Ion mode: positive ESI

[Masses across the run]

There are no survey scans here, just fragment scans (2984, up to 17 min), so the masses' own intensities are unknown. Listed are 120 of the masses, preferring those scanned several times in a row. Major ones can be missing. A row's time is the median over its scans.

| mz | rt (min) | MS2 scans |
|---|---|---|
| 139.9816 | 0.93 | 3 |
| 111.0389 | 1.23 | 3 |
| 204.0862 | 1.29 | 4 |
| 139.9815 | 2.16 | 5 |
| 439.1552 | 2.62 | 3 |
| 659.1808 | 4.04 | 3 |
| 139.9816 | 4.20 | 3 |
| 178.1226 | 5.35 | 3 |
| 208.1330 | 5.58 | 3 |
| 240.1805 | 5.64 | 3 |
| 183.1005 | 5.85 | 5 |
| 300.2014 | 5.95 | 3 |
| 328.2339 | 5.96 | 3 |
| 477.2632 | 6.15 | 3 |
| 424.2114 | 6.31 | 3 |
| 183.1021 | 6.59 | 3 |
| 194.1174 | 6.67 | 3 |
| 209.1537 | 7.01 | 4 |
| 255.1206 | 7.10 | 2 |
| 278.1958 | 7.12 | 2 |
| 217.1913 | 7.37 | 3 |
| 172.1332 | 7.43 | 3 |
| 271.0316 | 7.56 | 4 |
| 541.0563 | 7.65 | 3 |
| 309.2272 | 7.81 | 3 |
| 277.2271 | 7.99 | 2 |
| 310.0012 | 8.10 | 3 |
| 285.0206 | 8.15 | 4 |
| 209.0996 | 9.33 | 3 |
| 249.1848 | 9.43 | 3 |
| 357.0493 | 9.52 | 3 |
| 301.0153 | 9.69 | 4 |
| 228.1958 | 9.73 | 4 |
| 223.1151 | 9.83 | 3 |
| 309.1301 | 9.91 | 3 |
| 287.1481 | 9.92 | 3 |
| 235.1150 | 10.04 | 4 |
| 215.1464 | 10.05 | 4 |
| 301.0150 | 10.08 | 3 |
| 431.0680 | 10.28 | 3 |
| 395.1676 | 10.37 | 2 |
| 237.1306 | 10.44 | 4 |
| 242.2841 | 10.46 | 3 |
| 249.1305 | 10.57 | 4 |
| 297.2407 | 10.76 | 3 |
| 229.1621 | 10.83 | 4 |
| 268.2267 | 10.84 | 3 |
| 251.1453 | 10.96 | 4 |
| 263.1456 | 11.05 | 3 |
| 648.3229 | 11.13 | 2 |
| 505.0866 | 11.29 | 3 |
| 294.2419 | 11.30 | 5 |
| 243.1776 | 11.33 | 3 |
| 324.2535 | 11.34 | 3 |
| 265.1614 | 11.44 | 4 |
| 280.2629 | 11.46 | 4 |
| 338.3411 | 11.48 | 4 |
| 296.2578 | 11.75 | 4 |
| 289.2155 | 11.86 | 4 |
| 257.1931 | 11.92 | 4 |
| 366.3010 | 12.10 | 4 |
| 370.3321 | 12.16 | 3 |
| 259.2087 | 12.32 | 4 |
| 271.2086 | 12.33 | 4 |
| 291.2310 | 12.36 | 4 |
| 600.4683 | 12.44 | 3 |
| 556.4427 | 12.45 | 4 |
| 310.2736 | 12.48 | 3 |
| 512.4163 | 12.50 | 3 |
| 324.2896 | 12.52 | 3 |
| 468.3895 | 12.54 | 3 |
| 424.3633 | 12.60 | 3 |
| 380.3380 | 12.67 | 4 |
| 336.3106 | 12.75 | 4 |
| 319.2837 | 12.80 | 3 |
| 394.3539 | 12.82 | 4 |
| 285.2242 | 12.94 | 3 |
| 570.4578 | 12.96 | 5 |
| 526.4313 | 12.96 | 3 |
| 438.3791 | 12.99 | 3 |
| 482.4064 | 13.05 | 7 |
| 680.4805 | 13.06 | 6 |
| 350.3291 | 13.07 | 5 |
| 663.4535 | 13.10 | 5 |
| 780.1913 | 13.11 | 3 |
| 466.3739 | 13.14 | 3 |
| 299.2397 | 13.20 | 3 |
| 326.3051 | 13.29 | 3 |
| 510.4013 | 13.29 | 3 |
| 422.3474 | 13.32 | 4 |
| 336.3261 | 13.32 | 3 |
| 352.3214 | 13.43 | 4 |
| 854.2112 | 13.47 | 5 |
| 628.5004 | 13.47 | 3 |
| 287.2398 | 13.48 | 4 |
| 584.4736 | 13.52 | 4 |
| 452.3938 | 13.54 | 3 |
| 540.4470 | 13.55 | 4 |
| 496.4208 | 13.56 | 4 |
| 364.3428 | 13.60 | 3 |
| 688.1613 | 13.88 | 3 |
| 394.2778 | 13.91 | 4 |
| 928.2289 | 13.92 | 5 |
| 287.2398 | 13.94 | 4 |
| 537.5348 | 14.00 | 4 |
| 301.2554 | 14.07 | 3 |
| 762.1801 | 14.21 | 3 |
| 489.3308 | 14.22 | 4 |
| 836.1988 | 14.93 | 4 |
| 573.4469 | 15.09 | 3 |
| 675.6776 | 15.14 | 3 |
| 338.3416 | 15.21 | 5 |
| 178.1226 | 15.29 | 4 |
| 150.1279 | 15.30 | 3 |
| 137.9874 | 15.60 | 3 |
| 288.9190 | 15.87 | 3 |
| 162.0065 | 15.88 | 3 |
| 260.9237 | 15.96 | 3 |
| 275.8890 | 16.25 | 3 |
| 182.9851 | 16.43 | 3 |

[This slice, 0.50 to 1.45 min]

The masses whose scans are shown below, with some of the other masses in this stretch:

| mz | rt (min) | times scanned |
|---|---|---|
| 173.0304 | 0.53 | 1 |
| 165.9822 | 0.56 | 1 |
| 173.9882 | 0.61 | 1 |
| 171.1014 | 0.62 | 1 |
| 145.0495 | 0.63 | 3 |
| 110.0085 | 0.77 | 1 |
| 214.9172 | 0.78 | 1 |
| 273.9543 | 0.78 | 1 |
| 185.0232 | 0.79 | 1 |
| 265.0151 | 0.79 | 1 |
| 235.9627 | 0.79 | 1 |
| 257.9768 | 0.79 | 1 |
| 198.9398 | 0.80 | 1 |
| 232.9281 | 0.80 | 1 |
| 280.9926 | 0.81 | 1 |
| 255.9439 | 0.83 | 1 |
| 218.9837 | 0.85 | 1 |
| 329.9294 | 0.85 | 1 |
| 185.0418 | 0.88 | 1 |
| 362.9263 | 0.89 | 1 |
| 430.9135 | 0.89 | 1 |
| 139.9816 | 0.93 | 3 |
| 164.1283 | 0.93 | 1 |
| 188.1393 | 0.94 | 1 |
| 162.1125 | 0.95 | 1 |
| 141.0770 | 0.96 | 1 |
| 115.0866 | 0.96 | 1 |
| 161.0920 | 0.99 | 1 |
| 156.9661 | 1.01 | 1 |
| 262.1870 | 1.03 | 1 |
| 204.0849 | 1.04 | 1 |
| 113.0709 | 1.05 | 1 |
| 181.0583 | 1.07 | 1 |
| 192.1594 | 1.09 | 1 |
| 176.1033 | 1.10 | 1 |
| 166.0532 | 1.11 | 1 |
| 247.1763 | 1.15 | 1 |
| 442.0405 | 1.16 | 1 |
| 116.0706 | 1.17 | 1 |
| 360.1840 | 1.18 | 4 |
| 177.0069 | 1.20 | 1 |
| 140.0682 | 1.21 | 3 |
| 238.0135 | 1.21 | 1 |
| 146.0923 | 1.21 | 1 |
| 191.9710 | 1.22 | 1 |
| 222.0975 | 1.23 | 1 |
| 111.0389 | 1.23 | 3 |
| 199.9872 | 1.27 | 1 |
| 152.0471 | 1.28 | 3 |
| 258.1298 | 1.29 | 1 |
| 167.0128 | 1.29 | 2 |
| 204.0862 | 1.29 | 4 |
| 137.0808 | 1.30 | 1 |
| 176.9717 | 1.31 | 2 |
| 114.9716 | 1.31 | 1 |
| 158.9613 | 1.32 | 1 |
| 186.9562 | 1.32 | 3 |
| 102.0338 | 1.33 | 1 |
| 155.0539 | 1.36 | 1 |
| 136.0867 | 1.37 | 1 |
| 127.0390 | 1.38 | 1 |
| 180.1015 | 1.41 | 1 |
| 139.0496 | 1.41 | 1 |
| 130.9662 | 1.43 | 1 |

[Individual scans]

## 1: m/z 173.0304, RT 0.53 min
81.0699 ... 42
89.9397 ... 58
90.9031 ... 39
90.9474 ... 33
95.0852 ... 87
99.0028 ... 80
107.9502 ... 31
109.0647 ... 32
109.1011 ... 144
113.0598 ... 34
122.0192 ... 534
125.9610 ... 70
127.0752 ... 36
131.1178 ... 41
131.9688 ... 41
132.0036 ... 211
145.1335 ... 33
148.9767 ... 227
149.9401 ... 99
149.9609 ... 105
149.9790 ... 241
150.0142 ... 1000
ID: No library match. Formula: undetermined.

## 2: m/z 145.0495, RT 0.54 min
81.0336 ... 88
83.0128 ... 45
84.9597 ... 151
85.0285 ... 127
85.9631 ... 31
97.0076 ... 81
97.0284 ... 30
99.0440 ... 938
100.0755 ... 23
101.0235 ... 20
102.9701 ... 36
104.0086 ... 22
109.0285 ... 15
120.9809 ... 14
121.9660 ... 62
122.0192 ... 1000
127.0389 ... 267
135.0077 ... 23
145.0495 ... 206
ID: Ion formula C6H9O4+; adduct and structure open. Estimated probability 0.99.
Peaks:
- 81.0336 C5H5O+ loss of CH2O2 + H2O
- 83.0128 C4H3O2+ loss of C2H6O2
- 85.0285 C4H5O2+ loss of C2H4O2
- 99.0440 C5H7O2+ loss of CH2O2
- 127.0389 C6H7O3+ loss of H2O
- 145.0495 C6H9O4+ (precursor)

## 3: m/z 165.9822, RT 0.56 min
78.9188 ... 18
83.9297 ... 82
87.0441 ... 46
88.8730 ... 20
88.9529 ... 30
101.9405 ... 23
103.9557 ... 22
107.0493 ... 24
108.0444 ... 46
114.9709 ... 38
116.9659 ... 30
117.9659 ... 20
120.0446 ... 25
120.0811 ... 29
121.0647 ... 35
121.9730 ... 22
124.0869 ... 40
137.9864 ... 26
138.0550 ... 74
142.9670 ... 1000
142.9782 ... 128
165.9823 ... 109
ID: Reads as inorganic or metal-containing ion. Estimated probability 0.80.

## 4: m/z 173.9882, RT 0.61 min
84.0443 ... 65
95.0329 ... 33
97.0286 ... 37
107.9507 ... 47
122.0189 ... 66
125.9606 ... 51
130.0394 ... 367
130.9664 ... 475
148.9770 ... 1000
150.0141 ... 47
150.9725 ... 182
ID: Reads as inorganic or metal-containing ion. Estimated probability 0.80.

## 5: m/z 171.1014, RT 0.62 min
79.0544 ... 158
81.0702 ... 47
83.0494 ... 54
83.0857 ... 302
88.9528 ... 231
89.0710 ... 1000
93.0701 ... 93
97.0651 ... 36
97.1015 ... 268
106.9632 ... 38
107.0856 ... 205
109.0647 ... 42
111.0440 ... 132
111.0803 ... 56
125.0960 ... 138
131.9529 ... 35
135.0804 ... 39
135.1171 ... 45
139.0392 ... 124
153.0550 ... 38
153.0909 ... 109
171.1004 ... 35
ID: C9H15O3+; most likely C9H14O3 as [M+H]+. No structure assigned.

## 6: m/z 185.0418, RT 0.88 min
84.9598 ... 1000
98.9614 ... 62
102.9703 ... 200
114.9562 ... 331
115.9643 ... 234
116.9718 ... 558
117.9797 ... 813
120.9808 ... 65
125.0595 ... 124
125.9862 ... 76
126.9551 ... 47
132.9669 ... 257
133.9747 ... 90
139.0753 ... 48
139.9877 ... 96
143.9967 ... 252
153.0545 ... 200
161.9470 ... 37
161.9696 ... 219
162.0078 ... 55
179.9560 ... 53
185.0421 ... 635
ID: Reads as inorganic or metal-containing ion. Estimated probability 0.80.

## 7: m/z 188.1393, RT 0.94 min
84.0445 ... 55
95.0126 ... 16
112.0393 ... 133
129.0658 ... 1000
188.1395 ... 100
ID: C8H18N3O2+; most likely C8H17N3O2 as [M+H]+. No structure assigned. Estimated probability 0.89.
Peaks:
- 84.0445 C4H6NO+ loss of C4H12N2O
- 129.0658 C5H9N2O2+ loss of C3H9N
- 188.1395 C8H18N3O2+ (precursor)

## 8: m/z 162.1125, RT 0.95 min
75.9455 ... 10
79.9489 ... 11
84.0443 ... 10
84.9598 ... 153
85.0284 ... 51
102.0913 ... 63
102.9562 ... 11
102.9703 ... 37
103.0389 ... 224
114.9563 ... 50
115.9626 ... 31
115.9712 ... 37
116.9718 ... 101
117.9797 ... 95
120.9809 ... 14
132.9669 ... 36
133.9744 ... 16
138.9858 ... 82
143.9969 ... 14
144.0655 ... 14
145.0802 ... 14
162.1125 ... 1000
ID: Ion formula C7H16NO3+; adduct and structure open.

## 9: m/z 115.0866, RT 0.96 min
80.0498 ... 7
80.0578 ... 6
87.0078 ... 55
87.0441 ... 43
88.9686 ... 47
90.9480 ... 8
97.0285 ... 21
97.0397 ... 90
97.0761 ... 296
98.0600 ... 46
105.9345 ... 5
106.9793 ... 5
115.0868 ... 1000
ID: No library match. Formula: undetermined. Neutral losses: NH3 to 98.0600, H2O to 97.0761. Small ions: 97.0761 C5H9N2+.

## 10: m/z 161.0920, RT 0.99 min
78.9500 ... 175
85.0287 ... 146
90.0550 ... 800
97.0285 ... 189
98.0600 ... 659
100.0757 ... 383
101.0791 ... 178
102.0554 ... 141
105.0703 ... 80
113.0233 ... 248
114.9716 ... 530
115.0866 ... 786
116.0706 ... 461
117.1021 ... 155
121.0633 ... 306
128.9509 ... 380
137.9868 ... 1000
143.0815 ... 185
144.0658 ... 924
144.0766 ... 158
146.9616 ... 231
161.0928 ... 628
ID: C6H13N2O3+; most likely C6H12N2O3 as [M+H]+. No structure assigned. Estimated probability 0.79.
Peaks:
- 85.0287 C4H5O2+ loss of C2H8N2O
- 90.0550 C3H8NO2+ loss of C3H5NO
- 97.0285 C5H5O2+
- 98.0600 C5H8NO+ loss of CH5NO2
- 100.0757 C5H10NO+ loss of CH3NO2
- 102.0554 C4H8NO2+ loss of C2H5NO
- 115.0866 C5H11N2O+ loss of CH2O2
- 116.0706 C5H10NO2+ loss of CH3NO
- 117.1021 C5H13N2O+ loss of CO2
- 143.0815 C6H11N2O2+ loss of H2O
- 144.0658 C6H10NO3+ loss of NH3
- 161.0928 C6H13N2O3+ (precursor)

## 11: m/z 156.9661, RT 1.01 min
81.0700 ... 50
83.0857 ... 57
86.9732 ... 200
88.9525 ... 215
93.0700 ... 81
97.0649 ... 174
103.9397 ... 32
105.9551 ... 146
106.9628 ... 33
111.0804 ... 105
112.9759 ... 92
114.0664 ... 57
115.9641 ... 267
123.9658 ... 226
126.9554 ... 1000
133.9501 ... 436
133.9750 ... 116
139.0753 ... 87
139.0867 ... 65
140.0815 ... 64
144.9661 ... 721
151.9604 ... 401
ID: Reads as inorganic or metal-containing ion. Estimated probability 0.80.

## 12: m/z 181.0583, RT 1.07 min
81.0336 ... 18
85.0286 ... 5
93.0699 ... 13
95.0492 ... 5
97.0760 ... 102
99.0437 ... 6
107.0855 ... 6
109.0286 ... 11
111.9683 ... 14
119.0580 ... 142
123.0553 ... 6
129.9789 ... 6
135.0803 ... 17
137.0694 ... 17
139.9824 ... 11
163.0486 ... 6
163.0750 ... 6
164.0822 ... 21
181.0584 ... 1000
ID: Tentative composition C6H10N2NaO3+. Estimated probability 0.66.
Peaks:
- 81.0336 C5H5O+ loss of CH5N2NaO2
- 97.0760 C5H9N2+ loss of CHNaO3
- 99.0437 C5H7O2+ loss of CH3N2NaO
- 109.0286 C6H5O2+
- 119.0580 C5H8N2Na+ loss of CH2O3
- 137.0694 C5H10N2NaO+ loss of CO2
- 163.0486 C6H8N2NaO2+ loss of H2O
- 181.0584 C6H10N2NaO3+ (precursor)
Structure candidates for C6H10N2O3 [M+Na]+, most likely first:
- 0.24 5-hydroxyectoine, CC1=NC(C(=O)O)C(O)CN1
- 0.05 3-hydroxy-5-imino-1-methylpyrrolidine-2-carboxylic acid, CN1C(=N)CC(O)C1C(=O)O
- 0.04 CC1=NCCC(OC(=O)O)N1
- 0.67 something else

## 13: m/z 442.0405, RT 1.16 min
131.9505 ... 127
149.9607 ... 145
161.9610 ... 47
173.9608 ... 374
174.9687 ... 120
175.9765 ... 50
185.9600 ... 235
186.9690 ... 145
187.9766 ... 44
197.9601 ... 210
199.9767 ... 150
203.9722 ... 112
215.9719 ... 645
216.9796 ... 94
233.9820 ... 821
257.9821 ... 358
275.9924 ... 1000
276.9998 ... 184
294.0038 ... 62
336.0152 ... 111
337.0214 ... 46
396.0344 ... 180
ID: Reads as inorganic or metal-containing ion. Estimated probability 0.80.

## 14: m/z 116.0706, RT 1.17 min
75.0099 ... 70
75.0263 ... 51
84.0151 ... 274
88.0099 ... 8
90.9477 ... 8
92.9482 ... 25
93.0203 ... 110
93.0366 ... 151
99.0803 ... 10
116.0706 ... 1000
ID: Tentative composition C5H10NO2+.

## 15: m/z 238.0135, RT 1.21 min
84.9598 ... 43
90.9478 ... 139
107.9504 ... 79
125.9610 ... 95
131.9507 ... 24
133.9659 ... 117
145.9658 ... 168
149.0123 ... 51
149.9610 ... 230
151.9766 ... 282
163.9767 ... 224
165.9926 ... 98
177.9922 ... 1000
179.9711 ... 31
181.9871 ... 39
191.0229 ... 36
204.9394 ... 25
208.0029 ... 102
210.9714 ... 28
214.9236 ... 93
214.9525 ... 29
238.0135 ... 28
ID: Reads as inorganic or metal-containing ion. Estimated probability 0.80.

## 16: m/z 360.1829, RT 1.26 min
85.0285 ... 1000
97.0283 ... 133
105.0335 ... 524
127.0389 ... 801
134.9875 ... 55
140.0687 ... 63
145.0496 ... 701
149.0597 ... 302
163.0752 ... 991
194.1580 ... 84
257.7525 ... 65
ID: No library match. Tentative formulas, best first: C17H30NO5S+, score 0.20. Small ions: 85.0285 C4H5O2+.

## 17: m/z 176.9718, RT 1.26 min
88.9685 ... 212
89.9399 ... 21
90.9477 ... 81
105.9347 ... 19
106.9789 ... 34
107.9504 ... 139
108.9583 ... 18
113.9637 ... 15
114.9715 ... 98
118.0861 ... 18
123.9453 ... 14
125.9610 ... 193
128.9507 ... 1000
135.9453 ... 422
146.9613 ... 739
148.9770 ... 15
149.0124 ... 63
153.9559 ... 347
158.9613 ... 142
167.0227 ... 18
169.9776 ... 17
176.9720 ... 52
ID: Reads as inorganic or metal-containing ion. Estimated probability 0.80.

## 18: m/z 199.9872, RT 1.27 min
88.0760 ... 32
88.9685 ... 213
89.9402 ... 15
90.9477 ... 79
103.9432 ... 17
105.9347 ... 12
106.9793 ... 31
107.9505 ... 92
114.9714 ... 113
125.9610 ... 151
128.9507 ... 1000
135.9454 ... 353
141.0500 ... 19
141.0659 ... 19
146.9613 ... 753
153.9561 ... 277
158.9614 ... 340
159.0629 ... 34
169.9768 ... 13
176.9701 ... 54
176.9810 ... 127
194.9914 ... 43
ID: Reads as inorganic or metal-containing ion. Estimated probability 0.80.

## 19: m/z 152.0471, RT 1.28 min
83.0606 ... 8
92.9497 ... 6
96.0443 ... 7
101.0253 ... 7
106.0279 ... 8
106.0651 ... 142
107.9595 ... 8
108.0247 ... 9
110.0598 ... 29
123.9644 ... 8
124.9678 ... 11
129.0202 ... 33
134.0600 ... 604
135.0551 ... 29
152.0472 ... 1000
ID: Tentative composition C6H11KNO+. This ion alone may not settle the call.

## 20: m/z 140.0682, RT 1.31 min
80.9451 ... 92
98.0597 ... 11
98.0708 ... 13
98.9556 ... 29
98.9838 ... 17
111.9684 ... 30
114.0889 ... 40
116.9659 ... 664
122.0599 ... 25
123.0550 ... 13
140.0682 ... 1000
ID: Reads as inorganic or metal-containing ion. Estimated probability 0.80.

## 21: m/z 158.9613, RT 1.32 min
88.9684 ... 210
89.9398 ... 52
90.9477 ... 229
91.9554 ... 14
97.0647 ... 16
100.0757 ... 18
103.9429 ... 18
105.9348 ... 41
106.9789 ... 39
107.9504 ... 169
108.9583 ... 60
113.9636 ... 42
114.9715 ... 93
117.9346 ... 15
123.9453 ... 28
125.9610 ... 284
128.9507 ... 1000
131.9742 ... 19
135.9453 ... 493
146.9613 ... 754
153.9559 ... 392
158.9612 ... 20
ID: Reads as salt cluster ion. Estimated probability 0.80.

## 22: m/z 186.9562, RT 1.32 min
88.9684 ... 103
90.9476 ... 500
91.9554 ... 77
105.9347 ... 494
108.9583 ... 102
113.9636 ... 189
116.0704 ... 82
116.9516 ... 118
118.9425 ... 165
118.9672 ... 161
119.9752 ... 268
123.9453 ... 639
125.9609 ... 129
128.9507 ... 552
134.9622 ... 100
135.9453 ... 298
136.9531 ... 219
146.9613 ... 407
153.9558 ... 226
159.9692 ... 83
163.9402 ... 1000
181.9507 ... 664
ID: Reads as inorganic or metal-containing ion. Estimated probability 0.80.

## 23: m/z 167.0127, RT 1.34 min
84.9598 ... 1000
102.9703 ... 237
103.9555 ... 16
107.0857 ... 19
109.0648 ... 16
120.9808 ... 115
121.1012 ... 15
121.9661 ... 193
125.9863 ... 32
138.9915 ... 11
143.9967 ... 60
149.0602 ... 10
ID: Reads as inorganic or metal-containing ion. Estimated probability 0.80.

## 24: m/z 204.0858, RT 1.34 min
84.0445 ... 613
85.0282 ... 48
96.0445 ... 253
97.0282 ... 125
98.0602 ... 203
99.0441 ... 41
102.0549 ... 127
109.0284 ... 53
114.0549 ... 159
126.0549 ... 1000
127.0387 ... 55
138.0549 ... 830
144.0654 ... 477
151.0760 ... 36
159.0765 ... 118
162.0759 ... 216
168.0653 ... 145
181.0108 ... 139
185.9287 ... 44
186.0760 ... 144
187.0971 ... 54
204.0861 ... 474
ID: [M+H-H2O]+ of C8H15NO6; probably N-acetylglucosamine, CC(=O)NC1C(O)OC(CO)C(O)C1O or a near isomer. Estimated probability 0.76. Class: Organooxygen compounds.
Peaks:
- 84.0445 C4H6NO+ loss of C4H8O4
- 85.0282 C4H5O2+ loss of C4H9NO3
- 96.0445 C5H6NO+ loss of C3H8O4
- 97.0282 C5H5O2+ loss of C3H9NO3
- 98.0602 C5H8NO+ loss of C3H6O4
- 99.0441 C5H7O2+ loss of C3H7NO3
- 102.0549 C4H8NO2+ loss of C4H6O3
- 109.0284 C6H5O2+
- 114.0549 C5H8NO2+ loss of C3H6O3
- 126.0549 C6H8NO2+ loss of C2H6O3
- 127.0387 C6H7O3+ loss of C2H7NO2
- 138.0549 C7H8NO2+
- 144.0654 C6H10NO3+ loss of C2H4O2
- 162.0759 C6H12NO4+ loss of C2H2O
- 168.0653 C8H10NO3+ loss of 2 H2O
- 186.0760 C8H12NO4+ loss of H2O
- 204.0861 C8H14NO5+ (precursor)
Structure candidates for C8H15NO6 [M+H-H2O]+, most likely first:
- 0.44 N-acetylglucosamine, CC(=O)NC1C(O)OC(CO)C(O)C1O
- 0.05 N-Acetyl-D-Mannosamine, CC(=O)NC(C=O)C(O)C(O)C(O)CO
- 0.51 something else

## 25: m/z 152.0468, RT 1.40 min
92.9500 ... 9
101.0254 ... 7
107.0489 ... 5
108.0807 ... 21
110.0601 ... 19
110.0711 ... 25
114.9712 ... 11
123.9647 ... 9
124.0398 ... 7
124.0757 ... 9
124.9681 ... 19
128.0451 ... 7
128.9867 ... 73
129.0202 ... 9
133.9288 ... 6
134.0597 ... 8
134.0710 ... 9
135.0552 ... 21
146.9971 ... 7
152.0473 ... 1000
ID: Tentative composition C6H11KNO+. This ion alone may not settle the call.

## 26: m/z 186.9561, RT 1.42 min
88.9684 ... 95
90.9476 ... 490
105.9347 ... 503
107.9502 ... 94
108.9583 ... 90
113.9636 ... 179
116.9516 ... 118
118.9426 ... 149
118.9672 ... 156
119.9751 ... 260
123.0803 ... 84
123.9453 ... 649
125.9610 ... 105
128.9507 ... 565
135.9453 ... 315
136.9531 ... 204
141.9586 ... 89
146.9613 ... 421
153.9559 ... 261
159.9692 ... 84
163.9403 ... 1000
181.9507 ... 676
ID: Reads as inorganic or metal-containing ion. Estimated probability 0.80.

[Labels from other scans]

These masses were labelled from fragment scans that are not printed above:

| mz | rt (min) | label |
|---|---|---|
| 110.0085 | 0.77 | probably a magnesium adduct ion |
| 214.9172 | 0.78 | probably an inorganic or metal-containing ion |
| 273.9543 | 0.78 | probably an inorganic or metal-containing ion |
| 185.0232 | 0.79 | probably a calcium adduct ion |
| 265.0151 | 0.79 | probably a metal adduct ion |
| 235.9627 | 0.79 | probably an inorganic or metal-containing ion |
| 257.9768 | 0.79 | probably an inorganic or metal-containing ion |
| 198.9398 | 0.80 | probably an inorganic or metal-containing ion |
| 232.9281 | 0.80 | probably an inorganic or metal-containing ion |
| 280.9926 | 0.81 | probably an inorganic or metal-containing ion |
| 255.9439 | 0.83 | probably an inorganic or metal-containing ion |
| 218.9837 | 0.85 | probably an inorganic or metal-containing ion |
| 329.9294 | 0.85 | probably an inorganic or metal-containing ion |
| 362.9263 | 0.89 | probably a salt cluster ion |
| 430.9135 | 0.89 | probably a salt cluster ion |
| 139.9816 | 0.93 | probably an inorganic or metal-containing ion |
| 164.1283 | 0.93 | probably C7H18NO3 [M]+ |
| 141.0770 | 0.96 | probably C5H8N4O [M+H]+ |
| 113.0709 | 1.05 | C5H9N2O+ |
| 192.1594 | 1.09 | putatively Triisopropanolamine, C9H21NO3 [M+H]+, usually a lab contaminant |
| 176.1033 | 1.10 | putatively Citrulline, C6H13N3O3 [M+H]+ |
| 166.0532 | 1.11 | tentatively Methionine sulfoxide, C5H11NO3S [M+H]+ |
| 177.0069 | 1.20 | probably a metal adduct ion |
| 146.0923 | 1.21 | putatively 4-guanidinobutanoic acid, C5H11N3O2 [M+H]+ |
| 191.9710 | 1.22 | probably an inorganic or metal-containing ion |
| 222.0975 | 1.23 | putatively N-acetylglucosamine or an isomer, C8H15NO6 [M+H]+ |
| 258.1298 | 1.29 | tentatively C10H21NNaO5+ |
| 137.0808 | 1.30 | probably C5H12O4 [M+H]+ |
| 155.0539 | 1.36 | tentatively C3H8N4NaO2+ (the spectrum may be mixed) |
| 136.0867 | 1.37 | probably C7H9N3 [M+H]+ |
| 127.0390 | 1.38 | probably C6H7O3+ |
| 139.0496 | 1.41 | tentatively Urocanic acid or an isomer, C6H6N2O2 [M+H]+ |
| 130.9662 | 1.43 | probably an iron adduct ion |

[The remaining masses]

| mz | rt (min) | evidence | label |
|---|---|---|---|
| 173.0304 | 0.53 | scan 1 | unlabelled |
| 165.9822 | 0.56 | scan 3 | probably an inorganic or metal-containing ion |
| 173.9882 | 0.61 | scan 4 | probably an inorganic or metal-containing ion |
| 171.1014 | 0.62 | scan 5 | probably C9H14O3 [M+H]+ |
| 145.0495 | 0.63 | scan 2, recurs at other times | C6H9O4+ (perhaps background, or a peak's tail) |
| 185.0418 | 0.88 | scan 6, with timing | probably [M+2Na-H]+ of the molecule that gives 141.0770 (C5H8N4O) |
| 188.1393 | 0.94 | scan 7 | probably C8H17N3O2 [M+H]+ |
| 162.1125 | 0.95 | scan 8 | probably C7H16NO3+ |
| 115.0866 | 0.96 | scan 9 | unlabelled |
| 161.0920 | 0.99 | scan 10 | probably C6H12N2O3 [M+H]+ |
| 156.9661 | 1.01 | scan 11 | probably an inorganic or metal-containing ion |
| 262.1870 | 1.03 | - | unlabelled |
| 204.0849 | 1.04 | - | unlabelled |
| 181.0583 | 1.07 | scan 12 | tentatively C6H10N2NaO3+ |
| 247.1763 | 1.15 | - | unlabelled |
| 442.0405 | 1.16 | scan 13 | probably an inorganic or metal-containing ion |
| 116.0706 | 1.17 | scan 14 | tentatively C5H10NO2+ |
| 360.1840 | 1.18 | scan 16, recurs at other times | unlabelled (perhaps background, or a peak's tail) |
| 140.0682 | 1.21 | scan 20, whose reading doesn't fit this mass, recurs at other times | unlabelled (perhaps background, or a peak's tail) |
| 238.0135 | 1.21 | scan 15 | probably an inorganic or metal-containing ion |
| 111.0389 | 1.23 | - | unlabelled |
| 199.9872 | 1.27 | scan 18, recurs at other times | probably an inorganic or metal-containing ion (perhaps background, or a peak's tail) |
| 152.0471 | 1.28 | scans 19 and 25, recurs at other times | tentatively C6H11KNO+ (perhaps background, or a peak's tail) |
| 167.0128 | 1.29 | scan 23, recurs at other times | probably an inorganic or metal-containing ion (perhaps background, or a peak's tail) |
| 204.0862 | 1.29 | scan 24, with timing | probably [M+H-H2O]+ of the molecule that gives 222.0975 (putatively N-acetylglucosamine or an isomer) |
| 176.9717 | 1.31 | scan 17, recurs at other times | probably an inorganic or metal-containing ion (perhaps background, or a peak's tail) |
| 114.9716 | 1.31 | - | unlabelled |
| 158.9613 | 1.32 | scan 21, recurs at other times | probably a salt cluster ion (perhaps background, or a peak's tail) |
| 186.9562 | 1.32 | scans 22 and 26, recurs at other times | probably an inorganic or metal-containing ion (perhaps background, or a peak's tail) |
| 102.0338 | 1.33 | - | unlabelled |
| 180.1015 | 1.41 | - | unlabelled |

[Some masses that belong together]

- At 0.96 min, 2 masses probably come from one molecule, C5H8N4O: 141.0770 [M+H]+ and 185.0418 [M+2Na-H]+.
- At 1.23 min, 2 masses probably come from one molecule, putatively N-acetylglucosamine or an isomer (C8H15NO6): 222.0975 [M+H]+ and 204.0862 [M+H-H2O]+.